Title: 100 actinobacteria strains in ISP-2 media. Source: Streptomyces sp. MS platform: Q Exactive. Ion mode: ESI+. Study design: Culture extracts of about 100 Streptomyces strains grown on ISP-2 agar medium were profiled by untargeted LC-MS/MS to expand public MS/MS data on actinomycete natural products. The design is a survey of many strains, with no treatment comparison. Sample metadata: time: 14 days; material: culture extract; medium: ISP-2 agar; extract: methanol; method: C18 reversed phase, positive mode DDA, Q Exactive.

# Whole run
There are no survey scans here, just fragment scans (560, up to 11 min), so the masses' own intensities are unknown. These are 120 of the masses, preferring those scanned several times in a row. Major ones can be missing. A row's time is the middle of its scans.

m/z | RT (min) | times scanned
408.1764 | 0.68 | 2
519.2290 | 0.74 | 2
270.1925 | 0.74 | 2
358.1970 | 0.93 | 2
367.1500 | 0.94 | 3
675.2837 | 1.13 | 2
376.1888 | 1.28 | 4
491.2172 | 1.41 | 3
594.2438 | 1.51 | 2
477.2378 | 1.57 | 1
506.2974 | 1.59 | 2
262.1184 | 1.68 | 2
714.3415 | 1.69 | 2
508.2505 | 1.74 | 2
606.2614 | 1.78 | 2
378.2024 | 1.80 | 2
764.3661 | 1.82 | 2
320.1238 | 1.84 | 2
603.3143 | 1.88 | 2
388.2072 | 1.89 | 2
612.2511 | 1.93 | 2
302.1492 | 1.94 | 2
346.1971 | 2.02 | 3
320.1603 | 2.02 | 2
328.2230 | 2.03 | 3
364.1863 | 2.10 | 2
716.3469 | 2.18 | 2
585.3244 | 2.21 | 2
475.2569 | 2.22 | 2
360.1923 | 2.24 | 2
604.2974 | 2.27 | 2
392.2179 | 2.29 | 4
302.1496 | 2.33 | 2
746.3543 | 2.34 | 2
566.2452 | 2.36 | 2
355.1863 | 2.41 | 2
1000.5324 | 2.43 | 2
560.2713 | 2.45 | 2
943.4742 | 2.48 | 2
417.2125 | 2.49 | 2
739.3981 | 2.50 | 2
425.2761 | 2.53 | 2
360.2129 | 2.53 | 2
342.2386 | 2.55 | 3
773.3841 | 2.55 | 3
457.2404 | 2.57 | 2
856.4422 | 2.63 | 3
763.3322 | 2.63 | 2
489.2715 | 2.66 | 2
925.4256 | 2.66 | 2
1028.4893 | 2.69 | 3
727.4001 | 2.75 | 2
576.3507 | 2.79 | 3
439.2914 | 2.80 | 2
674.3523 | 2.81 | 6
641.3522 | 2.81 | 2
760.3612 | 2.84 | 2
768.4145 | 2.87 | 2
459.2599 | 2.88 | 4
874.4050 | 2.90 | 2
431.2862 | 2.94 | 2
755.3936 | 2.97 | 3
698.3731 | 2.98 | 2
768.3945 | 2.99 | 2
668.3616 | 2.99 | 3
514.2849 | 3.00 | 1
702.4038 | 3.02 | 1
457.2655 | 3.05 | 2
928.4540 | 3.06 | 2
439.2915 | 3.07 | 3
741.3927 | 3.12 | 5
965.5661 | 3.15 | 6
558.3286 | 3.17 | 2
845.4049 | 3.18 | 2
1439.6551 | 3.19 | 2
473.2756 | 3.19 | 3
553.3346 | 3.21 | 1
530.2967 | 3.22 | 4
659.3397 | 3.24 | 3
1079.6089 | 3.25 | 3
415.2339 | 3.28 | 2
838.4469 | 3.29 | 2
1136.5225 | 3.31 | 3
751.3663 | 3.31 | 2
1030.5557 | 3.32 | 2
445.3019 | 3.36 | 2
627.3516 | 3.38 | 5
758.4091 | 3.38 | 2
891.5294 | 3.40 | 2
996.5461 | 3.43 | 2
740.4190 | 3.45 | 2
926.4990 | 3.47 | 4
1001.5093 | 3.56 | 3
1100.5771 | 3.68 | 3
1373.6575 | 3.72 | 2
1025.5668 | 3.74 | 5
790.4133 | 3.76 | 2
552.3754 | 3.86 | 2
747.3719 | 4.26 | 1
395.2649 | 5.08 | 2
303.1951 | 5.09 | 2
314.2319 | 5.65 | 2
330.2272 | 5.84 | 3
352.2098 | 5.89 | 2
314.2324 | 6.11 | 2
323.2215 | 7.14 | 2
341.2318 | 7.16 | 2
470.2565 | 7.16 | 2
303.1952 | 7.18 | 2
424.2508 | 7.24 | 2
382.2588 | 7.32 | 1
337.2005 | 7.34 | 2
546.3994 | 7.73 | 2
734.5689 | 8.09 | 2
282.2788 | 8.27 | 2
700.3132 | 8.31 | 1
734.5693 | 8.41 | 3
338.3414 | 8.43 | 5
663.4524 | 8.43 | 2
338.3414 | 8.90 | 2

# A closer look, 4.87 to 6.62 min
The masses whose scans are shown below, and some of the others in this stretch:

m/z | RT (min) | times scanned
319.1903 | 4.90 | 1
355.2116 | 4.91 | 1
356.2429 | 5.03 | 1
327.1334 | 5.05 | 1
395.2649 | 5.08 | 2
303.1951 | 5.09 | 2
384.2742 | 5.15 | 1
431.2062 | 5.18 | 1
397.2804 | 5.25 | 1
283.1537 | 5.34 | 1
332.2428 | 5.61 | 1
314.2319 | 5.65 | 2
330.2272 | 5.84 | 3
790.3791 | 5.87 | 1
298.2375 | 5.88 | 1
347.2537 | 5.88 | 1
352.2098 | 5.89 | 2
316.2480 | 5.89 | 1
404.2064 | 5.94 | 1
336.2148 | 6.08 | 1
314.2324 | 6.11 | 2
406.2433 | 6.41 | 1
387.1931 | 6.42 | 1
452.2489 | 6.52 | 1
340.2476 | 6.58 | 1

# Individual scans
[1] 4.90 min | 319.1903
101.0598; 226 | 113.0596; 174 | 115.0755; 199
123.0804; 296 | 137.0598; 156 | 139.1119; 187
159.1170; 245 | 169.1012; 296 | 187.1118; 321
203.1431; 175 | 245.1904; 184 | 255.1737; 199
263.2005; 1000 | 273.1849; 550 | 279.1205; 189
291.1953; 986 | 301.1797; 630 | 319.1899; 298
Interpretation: Ion formula C19H27O4+; adduct and structure open. Confidence 1.00.
Peak formulas, by exact mass:
- 101.0598 C5H9O2+
- 113.0596 C6H9O2+
- 115.0755 C6H11O2+
- 123.0804 C8H11O+
- 137.0598 C8H9O2+
- 139.1119 C9H15O+
- 159.1170 C12H15+
- 169.1012 C13H13+
- 187.1118 C13H15O+
- 203.1431 C14H19O+
- 245.1904 C17H25O+
- 255.1737 C18H23O+
- 263.2005 C17H27O2+
- 273.1849 C18H25O2+
- 291.1953 C18H27O3+
- 301.1797 C19H25O3+
- 319.1899 C19H27O4+ precursor

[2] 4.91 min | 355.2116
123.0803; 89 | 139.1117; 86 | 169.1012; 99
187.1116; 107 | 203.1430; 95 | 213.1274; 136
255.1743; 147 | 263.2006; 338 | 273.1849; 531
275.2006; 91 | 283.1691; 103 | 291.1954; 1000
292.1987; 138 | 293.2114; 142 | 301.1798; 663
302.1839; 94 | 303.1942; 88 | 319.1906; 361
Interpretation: C19H31O6+; most likely C19H30O6 as [M+H]+. No structure assigned. Confidence 0.79.
Peak formulas, by exact mass:
- 123.0803 C8H11O+
- 139.1117 C9H15O+
- 169.1012 C13H13+
- 187.1116 C13H15O+
- 203.1430 C14H19O+
- 255.1743 C18H23O+
- 263.2006 C17H27O2+
- 273.1849 C18H25O2+
- 275.2006 C18H27O2+
- 283.1691 C19H23O2+
- 291.1954 C18H27O3+
- 293.2114 C18H29O3+
- 301.1798 C19H25O3+
- 319.1906 C19H27O4+

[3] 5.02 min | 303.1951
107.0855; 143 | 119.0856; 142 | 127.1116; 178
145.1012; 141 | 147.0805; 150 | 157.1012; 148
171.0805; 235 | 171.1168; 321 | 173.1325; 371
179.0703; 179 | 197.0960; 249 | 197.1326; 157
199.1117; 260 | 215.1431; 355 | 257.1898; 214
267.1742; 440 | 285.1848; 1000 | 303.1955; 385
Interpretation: Ion formula C19H27O3+; adduct and structure open. Confidence 0.99.
Peak formulas, by exact mass:
- 107.0855 C8H11+
- 119.0856 C9H11+
- 127.1116 C8H15O+
- 145.1012 C11H13+
- 147.0805 C10H11O+
- 157.1012 C12H13+
- 171.0805 C12H11O+
- 171.1168 C13H15+
- 173.1325 C13H17+
- 179.0703 C10H11O3+
- 197.1326 C15H17+
- 199.1117 C14H15O+
- 215.1431 C15H19O+
- 257.1898 C18H25O+
- 267.1742 C19H23O+
- 285.1848 C19H25O2+
- 303.1955 C19H27O3+ precursor

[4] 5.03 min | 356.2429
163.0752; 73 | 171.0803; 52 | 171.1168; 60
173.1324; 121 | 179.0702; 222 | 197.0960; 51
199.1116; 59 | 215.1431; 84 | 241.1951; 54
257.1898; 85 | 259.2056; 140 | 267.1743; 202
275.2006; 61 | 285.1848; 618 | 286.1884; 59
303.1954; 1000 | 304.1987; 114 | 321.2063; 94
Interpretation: C19H34NO5+; most likely C19H30O5 as [M+NH4]+. No structure assigned. Confidence 0.94.
Peak formulas, by exact mass:
- 163.0752 C10H11O2+
- 171.0803 C12H11O+
- 171.1168 C13H15+
- 173.1324 C13H17+
- 179.0702 C10H11O3+
- 241.1951 C18H25+
- 257.1898 C18H25O+
- 259.2056 C18H27O+
- 267.1743 C19H23O+
- 275.2006 C18H27O2+
- 285.1848 C19H25O2+
- 303.1954 C19H27O3+
- 321.2063 C19H29O4+

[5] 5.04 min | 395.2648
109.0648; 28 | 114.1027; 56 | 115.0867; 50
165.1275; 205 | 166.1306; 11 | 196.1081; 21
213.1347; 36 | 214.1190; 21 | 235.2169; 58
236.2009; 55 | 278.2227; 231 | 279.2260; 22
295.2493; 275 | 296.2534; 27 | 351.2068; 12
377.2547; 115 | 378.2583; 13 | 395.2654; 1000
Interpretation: C20H35N4O4+; most likely C20H34N4O4 as [M+H]+. No structure assigned. Confidence 0.97.
Peak formulas, by exact mass:
- 109.0648 C7H9O+
- 114.1027 C5H12N3+
- 115.0867 C5H11N2O+
- 165.1275 C11H17O+
- 196.1081 C9H14N3O2+
- 213.1347 C9H17N4O2+
- 214.1190 C9H16N3O3+
- 235.2169 C15H27N2+
- 236.2009 C15H26NO+
- 278.2227 C16H28N3O+
- 295.2493 C16H31N4O+
- 377.2547 C20H33N4O3+
- 395.2654 C20H35N4O4+ precursor

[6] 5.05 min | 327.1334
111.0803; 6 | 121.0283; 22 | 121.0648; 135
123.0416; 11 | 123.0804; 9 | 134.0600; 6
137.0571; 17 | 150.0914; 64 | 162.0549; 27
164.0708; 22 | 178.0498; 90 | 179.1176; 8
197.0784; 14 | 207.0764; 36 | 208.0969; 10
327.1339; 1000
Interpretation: C18H19N2O4+; most likely C18H18N2O4 as [M+H]+. No structure assigned. Confidence 0.86.
Peak formulas, by exact mass:
- 111.0803 C7H11O+
- 121.0283 C7H5O2+
- 121.0648 C8H9O+
- 123.0804 C8H11O+
- 134.0600 C8H8NO+
- 150.0914 C9H12NO+
- 162.0549 C9H8NO2+
- 164.0708 C9H10NO2+
- 178.0498 C9H8NO3+
- 179.1176 C10H15N2O+
- 207.0764 C10H11N2O3+
- 208.0969 C11H14NO3+
- 327.1339 C18H19N2O4+ precursor

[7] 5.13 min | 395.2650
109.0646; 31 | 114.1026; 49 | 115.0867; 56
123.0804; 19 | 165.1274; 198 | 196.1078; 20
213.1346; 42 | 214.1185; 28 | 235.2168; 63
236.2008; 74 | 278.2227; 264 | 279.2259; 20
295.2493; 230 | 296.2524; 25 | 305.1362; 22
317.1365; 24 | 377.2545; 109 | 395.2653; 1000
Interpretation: C20H35N4O4+; most likely C20H34N4O4 as [M+H]+. No structure assigned. Confidence 0.97.
Peak formulas, by exact mass:
- 109.0646 C7H9O+
- 114.1026 C5H12N3+
- 115.0867 C5H11N2O+
- 123.0804 C8H11O+
- 165.1274 C11H17O+
- 196.1078 C9H14N3O2+
- 213.1346 C9H17N4O2+
- 214.1185 C9H16N3O3+
- 235.2168 C15H27N2+
- 236.2008 C15H26NO+
- 278.2227 C16H28N3O+
- 295.2493 C16H31N4O+
- 377.2545 C20H33N4O3+
- 395.2653 C20H35N4O4+ precursor

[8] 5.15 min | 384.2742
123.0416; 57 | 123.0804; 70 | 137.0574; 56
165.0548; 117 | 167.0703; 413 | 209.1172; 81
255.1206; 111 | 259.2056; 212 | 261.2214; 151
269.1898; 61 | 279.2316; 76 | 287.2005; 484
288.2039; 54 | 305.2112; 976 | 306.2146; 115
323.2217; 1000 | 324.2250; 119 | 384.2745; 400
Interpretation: Tentative composition C21H38NO5+. Confidence 0.89.
Peak formulas, by exact mass:
- 123.0804 C8H11O+
- 165.0548 C9H9O3+
- 167.0703 C9H11O3+
- 209.1172 C12H17O3+
- 259.2056 C18H27O+
- 261.2214 C18H29O+
- 269.1898 C19H25O+
- 279.2316 C18H31O2+
- 287.2005 C19H27O2+
- 305.2112 C19H29O3+
- 323.2217 C19H31O4+
- 384.2745 C21H38NO5+ precursor

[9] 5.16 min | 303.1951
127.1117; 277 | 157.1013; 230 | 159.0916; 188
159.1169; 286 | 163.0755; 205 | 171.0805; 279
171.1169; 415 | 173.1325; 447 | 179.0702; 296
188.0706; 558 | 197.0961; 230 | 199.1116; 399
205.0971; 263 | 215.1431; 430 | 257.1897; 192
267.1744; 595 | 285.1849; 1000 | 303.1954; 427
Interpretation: Elutes with scan 4, and the two masses fit one molecule, C19H30O5, as [M+NH4]+ there and [M+H-2H2O]+ here. That would make the ion C19H27O3+.
Peak formulas, by exact mass:
- 127.1117 C8H15O+
- 157.1013 C12H13+
- 159.1169 C12H15+
- 163.0755 C10H11O2+
- 171.0805 C12H11O+
- 171.1169 C13H15+
- 173.1325 C13H17+
- 179.0702 C10H11O3+
- 199.1116 C14H15O+
- 215.1431 C15H19O+
- 257.1897 C18H25O+
- 267.1744 C19H23O+
- 285.1849 C19H25O2+
- 303.1954 C19H27O3+ precursor

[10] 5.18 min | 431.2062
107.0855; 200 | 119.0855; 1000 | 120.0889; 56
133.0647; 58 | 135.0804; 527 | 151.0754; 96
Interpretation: Tentative composition C24H31O7+. Confidence 0.63.
Peak formulas, by exact mass:
- 107.0855 C8H11+
- 119.0855 C9H11+
- 133.0647 C9H9O+
- 135.0804 C9H11O+
- 151.0754 C9H11O2+

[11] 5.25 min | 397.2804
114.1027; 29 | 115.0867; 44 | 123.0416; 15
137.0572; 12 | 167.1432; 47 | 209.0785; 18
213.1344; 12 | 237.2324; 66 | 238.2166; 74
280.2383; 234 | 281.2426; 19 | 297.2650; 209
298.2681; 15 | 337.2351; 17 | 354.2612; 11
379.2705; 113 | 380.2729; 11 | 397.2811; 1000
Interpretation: C20H37N4O4+; most likely C20H36N4O4 as [M+H]+. No structure assigned. Confidence 0.85.
Peak formulas, by exact mass:
- 114.1027 C5H12N3+
- 115.0867 C5H11N2O+
- 167.1432 C11H19O+
- 213.1344 C9H17N4O2+
- 237.2324 C15H29N2+
- 238.2166 C15H28NO+
- 280.2383 C16H30N3O+
- 297.2650 C16H33N4O+
- 379.2705 C20H35N4O3+
- 397.2811 C20H37N4O4+ precursor

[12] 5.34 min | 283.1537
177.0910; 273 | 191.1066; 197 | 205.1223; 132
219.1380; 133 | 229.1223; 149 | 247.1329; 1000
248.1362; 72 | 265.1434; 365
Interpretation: C15H23O5+; most likely C15H22O5 as [M+H]+. No structure assigned. Confidence 1.00.
Peak formulas, by exact mass:
- 177.0910 C11H13O2+
- 191.1066 C12H15O2+
- 205.1223 C13H17O2+
- 219.1380 C14H19O2+
- 229.1223 C15H17O2+
- 247.1329 C15H19O3+
- 265.1434 C15H21O4+
Ranked candidates for C15H22O5 [M+H]+:
- artemisinin, CC1CCC2C(C)C(=O)OC3OC4(C)CCC1C32OO4: 0.30
- CC1C(=O)OC2OC3(C)CCC4(C)CCCC1C24OO3: 0.04
- something else: 0.66

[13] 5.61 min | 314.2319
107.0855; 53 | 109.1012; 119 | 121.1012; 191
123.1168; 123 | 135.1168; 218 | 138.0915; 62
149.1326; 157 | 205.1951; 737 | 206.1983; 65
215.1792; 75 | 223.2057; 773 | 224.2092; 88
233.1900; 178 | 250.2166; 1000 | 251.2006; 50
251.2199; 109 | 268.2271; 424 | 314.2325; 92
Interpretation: Ion formula C17H32NO4+; adduct and structure open. Confidence 1.00.
Peak formulas, by exact mass:
- 107.0855 C8H11+
- 109.1012 C8H13+
- 121.1012 C9H13+
- 123.1168 C9H15+
- 135.1168 C10H15+
- 138.0915 C8H12NO+
- 149.1326 C11H17+
- 205.1951 C15H25+
- 215.1792 C16H23+
- 223.2057 C15H27O+
- 233.1900 C16H25O+
- 250.2166 C16H28NO+
- 251.2006 C16H27O2+
- 268.2271 C16H30NO2+
- 314.2325 C17H32NO4+ precursor

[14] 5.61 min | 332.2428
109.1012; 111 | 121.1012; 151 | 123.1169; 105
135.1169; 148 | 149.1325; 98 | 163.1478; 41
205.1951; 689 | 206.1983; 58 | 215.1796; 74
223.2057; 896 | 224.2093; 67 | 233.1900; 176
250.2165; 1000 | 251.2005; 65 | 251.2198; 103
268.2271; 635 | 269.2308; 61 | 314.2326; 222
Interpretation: C17H34NO5+; most likely C17H33NO5 as [M+H]+. No structure assigned. Confidence 0.95.
Peak formulas, by exact mass:
- 109.1012 C8H13+
- 121.1012 C9H13+
- 123.1169 C9H15+
- 135.1169 C10H15+
- 149.1325 C11H17+
- 163.1478 C12H19+
- 205.1951 C15H25+
- 215.1796 C16H23+
- 223.2057 C15H27O+
- 233.1900 C16H25O+
- 250.2165 C16H28NO+
- 251.2005 C16H27O2+
- 268.2271 C16H30NO2+
- 314.2326 C17H32NO4+

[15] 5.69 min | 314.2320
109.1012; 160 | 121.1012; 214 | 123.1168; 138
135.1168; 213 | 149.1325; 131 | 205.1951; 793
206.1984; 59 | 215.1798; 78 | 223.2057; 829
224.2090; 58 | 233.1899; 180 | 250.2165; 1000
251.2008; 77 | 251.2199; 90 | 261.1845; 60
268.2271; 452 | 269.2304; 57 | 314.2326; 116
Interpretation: Elutes with scan 14, and the two masses fit one molecule, C17H33NO5, as [M+H]+ there and [M+H-H2O]+ here. That would make the ion C17H32NO4+.
Peak formulas, by exact mass:
- 109.1012 C8H13+
- 121.1012 C9H13+
- 123.1168 C9H15+
- 135.1168 C10H15+
- 149.1325 C11H17+
- 205.1951 C15H25+
- 215.1798 C16H23+
- 223.2057 C15H27O+
- 233.1899 C16H25O+
- 250.2165 C16H28NO+
- 251.2008 C16H27O2+
- 261.1845 C17H25O2+
- 268.2271 C16H30NO2+
- 314.2326 C17H32NO4+ precursor

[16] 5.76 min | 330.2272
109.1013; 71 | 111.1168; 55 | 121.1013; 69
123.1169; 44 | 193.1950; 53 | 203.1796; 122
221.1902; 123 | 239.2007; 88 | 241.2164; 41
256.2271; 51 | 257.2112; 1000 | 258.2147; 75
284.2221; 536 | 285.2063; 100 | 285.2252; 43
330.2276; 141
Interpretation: C17H32NO5+; most likely C17H31NO5 as [M+H]+. No structure assigned. Confidence 0.86.
Peak formulas, by exact mass:
- 109.1013 C8H13+
- 111.1168 C8H15+
- 121.1013 C9H13+
- 123.1169 C9H15+
- 193.1950 C14H25+
- 203.1796 C15H23+
- 221.1902 C15H25O+
- 239.2007 C15H27O2+
- 241.2164 C15H29O2+
- 256.2271 C15H30NO2+
- 257.2112 C15H29O3+
- 284.2221 C16H30NO3+
- 285.2063 C16H29O4+
- 330.2276 C17H32NO5+ precursor

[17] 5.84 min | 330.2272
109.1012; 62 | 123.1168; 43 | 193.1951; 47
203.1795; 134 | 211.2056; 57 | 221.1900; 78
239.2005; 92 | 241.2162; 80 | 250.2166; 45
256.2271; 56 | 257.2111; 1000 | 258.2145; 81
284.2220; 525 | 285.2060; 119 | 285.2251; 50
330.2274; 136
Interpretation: Ion formula C17H32NO5+; adduct and structure open. Confidence 0.99.
Peak formulas, by exact mass:
- 109.1012 C8H13+
- 123.1168 C9H15+
- 193.1951 C14H25+
- 203.1795 C15H23+
- 211.2056 C14H27O+
- 221.1900 C15H25O+
- 239.2005 C15H27O2+
- 241.2162 C15H29O2+
- 250.2166 C16H28NO+
- 256.2271 C15H30NO2+
- 257.2111 C15H29O3+
- 284.2220 C16H30NO3+
- 285.2060 C16H29O4+
- 330.2274 C17H32NO5+ precursor

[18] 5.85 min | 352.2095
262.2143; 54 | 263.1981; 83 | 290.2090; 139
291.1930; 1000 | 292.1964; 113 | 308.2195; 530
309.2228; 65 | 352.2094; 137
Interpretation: Elutes with scan 16, and together they fit one molecule, C17H31NO5, as [M+H]+ there and [M+Na]+ here. That would make the ion C17H31NNaO5+.
Peak formulas, by exact mass:
- 262.2143 C15H29NNaO+
- 263.1981 C15H28NaO2+
- 290.2090 C16H29NNaO2+
- 291.1930 C16H28NaO3+
- 308.2195 C16H31NNaO3+
- 352.2094 C17H31NNaO5+ precursor

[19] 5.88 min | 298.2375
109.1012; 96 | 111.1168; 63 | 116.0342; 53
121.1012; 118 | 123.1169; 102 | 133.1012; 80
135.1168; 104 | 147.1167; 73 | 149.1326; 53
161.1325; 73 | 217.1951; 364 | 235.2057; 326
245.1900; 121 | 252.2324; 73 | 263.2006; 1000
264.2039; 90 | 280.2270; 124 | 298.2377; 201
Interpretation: Level 3: related to the [M+NH4]+ ion of ilicic acid, C=C(C(=O)O)C1CCC2(C)CCCC(C)(O)C2C1, with +C2H4 (+28.0313 Da). That gives C17H28O3 ([M+NH4]+). Treat the relationship as a lead only.
Peak formulas, by exact mass:
- 109.1012 C8H13+
- 121.1012 C9H13+
- 123.1169 C9H15+
- 133.1012 C10H13+
- 135.1168 C10H15+
- 147.1167 C11H15+
- 149.1326 C11H17+
- 161.1325 C12H17+
- 217.1951 C16H25+
- 245.1900 C17H25O+
- 263.2006 C17H27O2+
- 280.2270 C17H30NO2+
- 298.2377 C17H32NO3+ precursor

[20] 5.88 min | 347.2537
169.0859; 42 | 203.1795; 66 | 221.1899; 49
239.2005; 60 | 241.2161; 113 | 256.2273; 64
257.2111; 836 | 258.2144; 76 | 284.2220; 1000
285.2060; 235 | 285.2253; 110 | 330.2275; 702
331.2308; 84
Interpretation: Elutes with scan 16, and together they fit one molecule, C17H31NO5, as [M+H]+ there and [M+NH4]+ here. That would make the ion C17H35N2O5+.
Peak formulas, by exact mass:
- 169.0859 C9H13O3+
- 203.1795 C15H23+
- 221.1899 C15H25O+
- 239.2005 C15H27O2+
- 241.2161 C15H29O2+
- 256.2273 C15H30NO2+
- 257.2111 C15H29O3+
- 284.2220 C16H30NO3+
- 285.2060 C16H29O4+
- 330.2275 C17H32NO5+

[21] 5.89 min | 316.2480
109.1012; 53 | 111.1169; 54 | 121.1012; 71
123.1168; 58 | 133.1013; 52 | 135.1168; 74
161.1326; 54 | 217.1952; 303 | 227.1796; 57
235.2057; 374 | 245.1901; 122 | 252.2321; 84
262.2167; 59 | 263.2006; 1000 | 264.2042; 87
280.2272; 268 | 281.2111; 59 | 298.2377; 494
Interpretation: Ion formula C17H34NO4+; adduct and structure open. Confidence 0.99.
Peak formulas, by exact mass:
- 109.1012 C8H13+
- 111.1169 C8H15+
- 121.1012 C9H13+
- 123.1168 C9H15+
- 133.1013 C10H13+
- 135.1168 C10H15+
- 161.1326 C12H17+
- 217.1952 C16H25+
- 227.1796 C17H23+
- 235.2057 C16H27O+
- 245.1901 C17H25O+
- 252.2321 C16H30NO+
- 262.2167 C17H28NO+
- 263.2006 C17H27O2+
- 280.2272 C17H30NO2+
- 281.2111 C17H29O3+
- 298.2377 C17H32NO3+

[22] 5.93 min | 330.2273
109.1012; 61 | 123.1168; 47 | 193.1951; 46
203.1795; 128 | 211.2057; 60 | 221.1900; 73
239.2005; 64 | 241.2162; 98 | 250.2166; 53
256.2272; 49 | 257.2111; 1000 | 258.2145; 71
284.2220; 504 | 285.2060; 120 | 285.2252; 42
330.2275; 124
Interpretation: Ion formula C17H32NO5+; adduct and structure open. Confidence 0.99.
Peak formulas, by exact mass:
- 109.1012 C8H13+
- 123.1168 C9H15+
- 193.1951 C14H25+
- 203.1795 C15H23+
- 211.2057 C14H27O+
- 221.1900 C15H25O+
- 239.2005 C15H27O2+
- 241.2162 C15H29O2+
- 250.2166 C16H28NO+
- 256.2272 C15H30NO2+
- 257.2111 C15H29O3+
- 284.2220 C16H30NO3+
- 285.2060 C16H29O4+
- 330.2275 C17H32NO5+ precursor

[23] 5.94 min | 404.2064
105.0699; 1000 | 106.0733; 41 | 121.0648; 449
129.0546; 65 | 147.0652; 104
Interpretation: C22H30NO6+; most likely C22H26O6 as [M+NH4]+. No structure assigned. Confidence 0.96.
Peak formulas, by exact mass:
- 105.0699 C8H9+
- 121.0648 C8H9O+
- 129.0546 C6H9O3+
- 147.0652 C6H11O4+
Ranked candidates for C22H26O6 [M+NH4]+:
- Cc1ccc(C2OC3COC(c4ccc(C)cc4)OC3C(C(O)CO)O2)cc1: 0.47
- Cc1ccc(C2OCC(C(O)C(O)C3COC(c4ccc(C)cc4)O3)O2)cc1: 0.09
- Cc1ccccc1C1OC2COC(c3ccccc3C)OC2C(C(O)CO)O1: 0.04
- Cc1ccc(C2OCC(C3OC(c4ccc(C)cc4)OC3C(O)CO)O2)cc1: 0.03
- something else: 0.37

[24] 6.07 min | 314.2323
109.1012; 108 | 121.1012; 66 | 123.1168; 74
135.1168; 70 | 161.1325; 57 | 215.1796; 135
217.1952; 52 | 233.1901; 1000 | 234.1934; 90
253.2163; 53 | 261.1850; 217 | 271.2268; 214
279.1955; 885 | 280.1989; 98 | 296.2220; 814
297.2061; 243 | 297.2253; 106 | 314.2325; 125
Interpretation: Ion formula C17H32NO4+; adduct and structure open. Confidence 1.00.
Peak formulas, by exact mass:
- 109.1012 C8H13+
- 121.1012 C9H13+
- 123.1168 C9H15+
- 135.1168 C10H15+
- 161.1325 C12H17+
- 215.1796 C16H23+
- 217.1952 C16H25+
- 233.1901 C16H25O+
- 253.2163 C16H29O2+
- 261.1850 C17H25O2+
- 271.2268 C16H31O3+
- 279.1955 C17H27O3+
- 296.2220 C17H30NO3+
- 297.2061 C17H29O4+
- 314.2325 C17H32NO4+ precursor

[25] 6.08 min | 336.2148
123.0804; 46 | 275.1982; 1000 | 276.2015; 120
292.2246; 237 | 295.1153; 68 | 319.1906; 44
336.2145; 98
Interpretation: Ion formula C17H31NNaO4+; adduct and structure open. This ion alone may not settle the call. Confidence 0.98.
Peak formulas, by exact mass:
- 123.0804 C8H11O+
- 275.1982 C16H28NaO2+
- 292.2246 C16H31NNaO2+
- 336.2145 C17H31NNaO4+ precursor

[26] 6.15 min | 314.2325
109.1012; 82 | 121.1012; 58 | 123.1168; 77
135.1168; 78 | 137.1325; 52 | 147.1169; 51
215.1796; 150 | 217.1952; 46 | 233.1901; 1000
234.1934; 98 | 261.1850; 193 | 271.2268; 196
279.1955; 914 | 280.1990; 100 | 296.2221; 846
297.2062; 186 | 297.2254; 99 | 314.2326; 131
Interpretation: Ion formula C17H32NO4+; adduct and structure open. Confidence 1.00.
Peak formulas, by exact mass:
- 109.1012 C8H13+
- 121.1012 C9H13+
- 123.1168 C9H15+
- 135.1168 C10H15+
- 137.1325 C10H17+
- 147.1169 C11H15+
- 215.1796 C16H23+
- 217.1952 C16H25+
- 233.1901 C16H25O+
- 261.1850 C17H25O2+
- 271.2268 C16H31O3+
- 279.1955 C17H27O3+
- 296.2221 C17H30NO3+
- 297.2062 C17H29O4+
- 314.2326 C17H32NO4+ precursor

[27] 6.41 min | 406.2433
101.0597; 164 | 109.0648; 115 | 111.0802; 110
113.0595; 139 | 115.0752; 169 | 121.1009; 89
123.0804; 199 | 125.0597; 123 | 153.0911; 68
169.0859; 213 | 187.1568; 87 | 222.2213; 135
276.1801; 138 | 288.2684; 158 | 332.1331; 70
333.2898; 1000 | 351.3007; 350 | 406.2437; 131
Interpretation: Small ions: 121.1009 C9H13+.

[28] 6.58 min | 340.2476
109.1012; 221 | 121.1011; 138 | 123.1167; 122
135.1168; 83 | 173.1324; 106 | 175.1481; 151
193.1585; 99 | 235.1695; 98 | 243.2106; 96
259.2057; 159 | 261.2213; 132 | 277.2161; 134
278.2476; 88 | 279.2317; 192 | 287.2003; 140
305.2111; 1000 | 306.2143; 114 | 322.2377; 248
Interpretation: Ion formula C19H34NO4+; adduct and structure open. Confidence 0.98.
Peak formulas, by exact mass:
- 109.1012 C8H13+
- 121.1011 C9H13+
- 123.1167 C9H15+
- 135.1168 C10H15+
- 173.1324 C13H17+
- 175.1481 C13H19+
- 193.1585 C13H21O+
- 235.1695 C15H23O2+
- 243.2106 C18H27+
- 259.2057 C18H27O+
- 261.2213 C18H29O+
- 277.2161 C18H29O2+
- 278.2476 C18H32NO+
- 279.2317 C18H31O2+
- 287.2003 C19H27O2+
- 305.2111 C19H29O3+
- 322.2377 C19H32NO3+

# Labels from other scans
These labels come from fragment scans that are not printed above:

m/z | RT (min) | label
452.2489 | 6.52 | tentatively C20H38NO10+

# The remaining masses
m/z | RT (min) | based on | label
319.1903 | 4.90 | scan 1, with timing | probably [M+H-2H2O]+ of the molecule that gives 355.2116 (C19H30O6)
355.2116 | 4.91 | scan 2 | probably C19H30O6 [M+H]+
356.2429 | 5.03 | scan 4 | probably C19H30O5 [M+NH4]+
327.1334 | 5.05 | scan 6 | probably C18H18N2O4 [M+H]+
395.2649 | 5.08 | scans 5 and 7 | probably C20H34N4O4 [M+H]+
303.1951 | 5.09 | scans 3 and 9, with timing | probably [M+H-2H2O]+ of the molecule that gives 356.2429 (C19H30O5)
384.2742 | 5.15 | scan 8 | tentatively C21H38NO5+
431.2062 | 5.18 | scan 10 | tentatively C24H31O7+
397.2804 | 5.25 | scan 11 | probably C20H36N4O4 [M+H]+
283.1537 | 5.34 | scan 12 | probably C15H22O5 [M+H]+
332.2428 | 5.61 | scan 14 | probably C17H33NO5 [M+H]+
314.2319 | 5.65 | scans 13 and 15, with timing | probably [M+H-H2O]+ of the molecule that gives 332.2428 (C17H33NO5)
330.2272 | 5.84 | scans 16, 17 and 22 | probably C17H31NO5 [M+H]+
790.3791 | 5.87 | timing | probably [2M+NH4]+ of the molecule that gives 404.2064 (C22H26O6)
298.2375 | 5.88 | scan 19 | probably C17H28O3 [M+NH4]+
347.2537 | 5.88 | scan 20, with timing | probably [M+NH4]+ of the molecule that gives 330.2272 (C17H31NO5)
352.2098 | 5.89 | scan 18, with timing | probably [M+Na]+ of the molecule that gives 330.2272 (C17H31NO5)
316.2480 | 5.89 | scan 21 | C17H34NO4+
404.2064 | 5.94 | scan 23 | probably C22H26O6 [M+NH4]+
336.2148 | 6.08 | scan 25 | probably C17H31NNaO4+
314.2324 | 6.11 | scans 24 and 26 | C17H32NO4+
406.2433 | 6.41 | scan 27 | not assigned
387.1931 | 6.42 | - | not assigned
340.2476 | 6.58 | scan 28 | C19H34NO4+

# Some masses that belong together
- At 4.91 min, 2 masses probably come from one molecule, C19H30O6: 355.2116 [M+H]+ and 319.1903 [M+H-2H2O]+.
- At 5.03 min, 2 masses probably come from one molecule, C19H30O5: 356.2429 [M+NH4]+ and 303.1951 [M+H-2H2O]+.
- At 5.61 min, 2 masses probably come from one molecule, C17H33NO5: 332.2428 [M+H]+ and 314.2319 [M+H-H2O]+.
- At 5.84 min, 3 masses probably come from one molecule, C17H31NO5: 330.2272 [M+H]+, 352.2098 [M+Na]+ and 347.2537 [M+NH4]+.
- At 5.94 min, 2 masses probably come from one molecule, C22H26O6: 404.2064 [M+NH4]+ and 790.3791 [2M+NH4]+.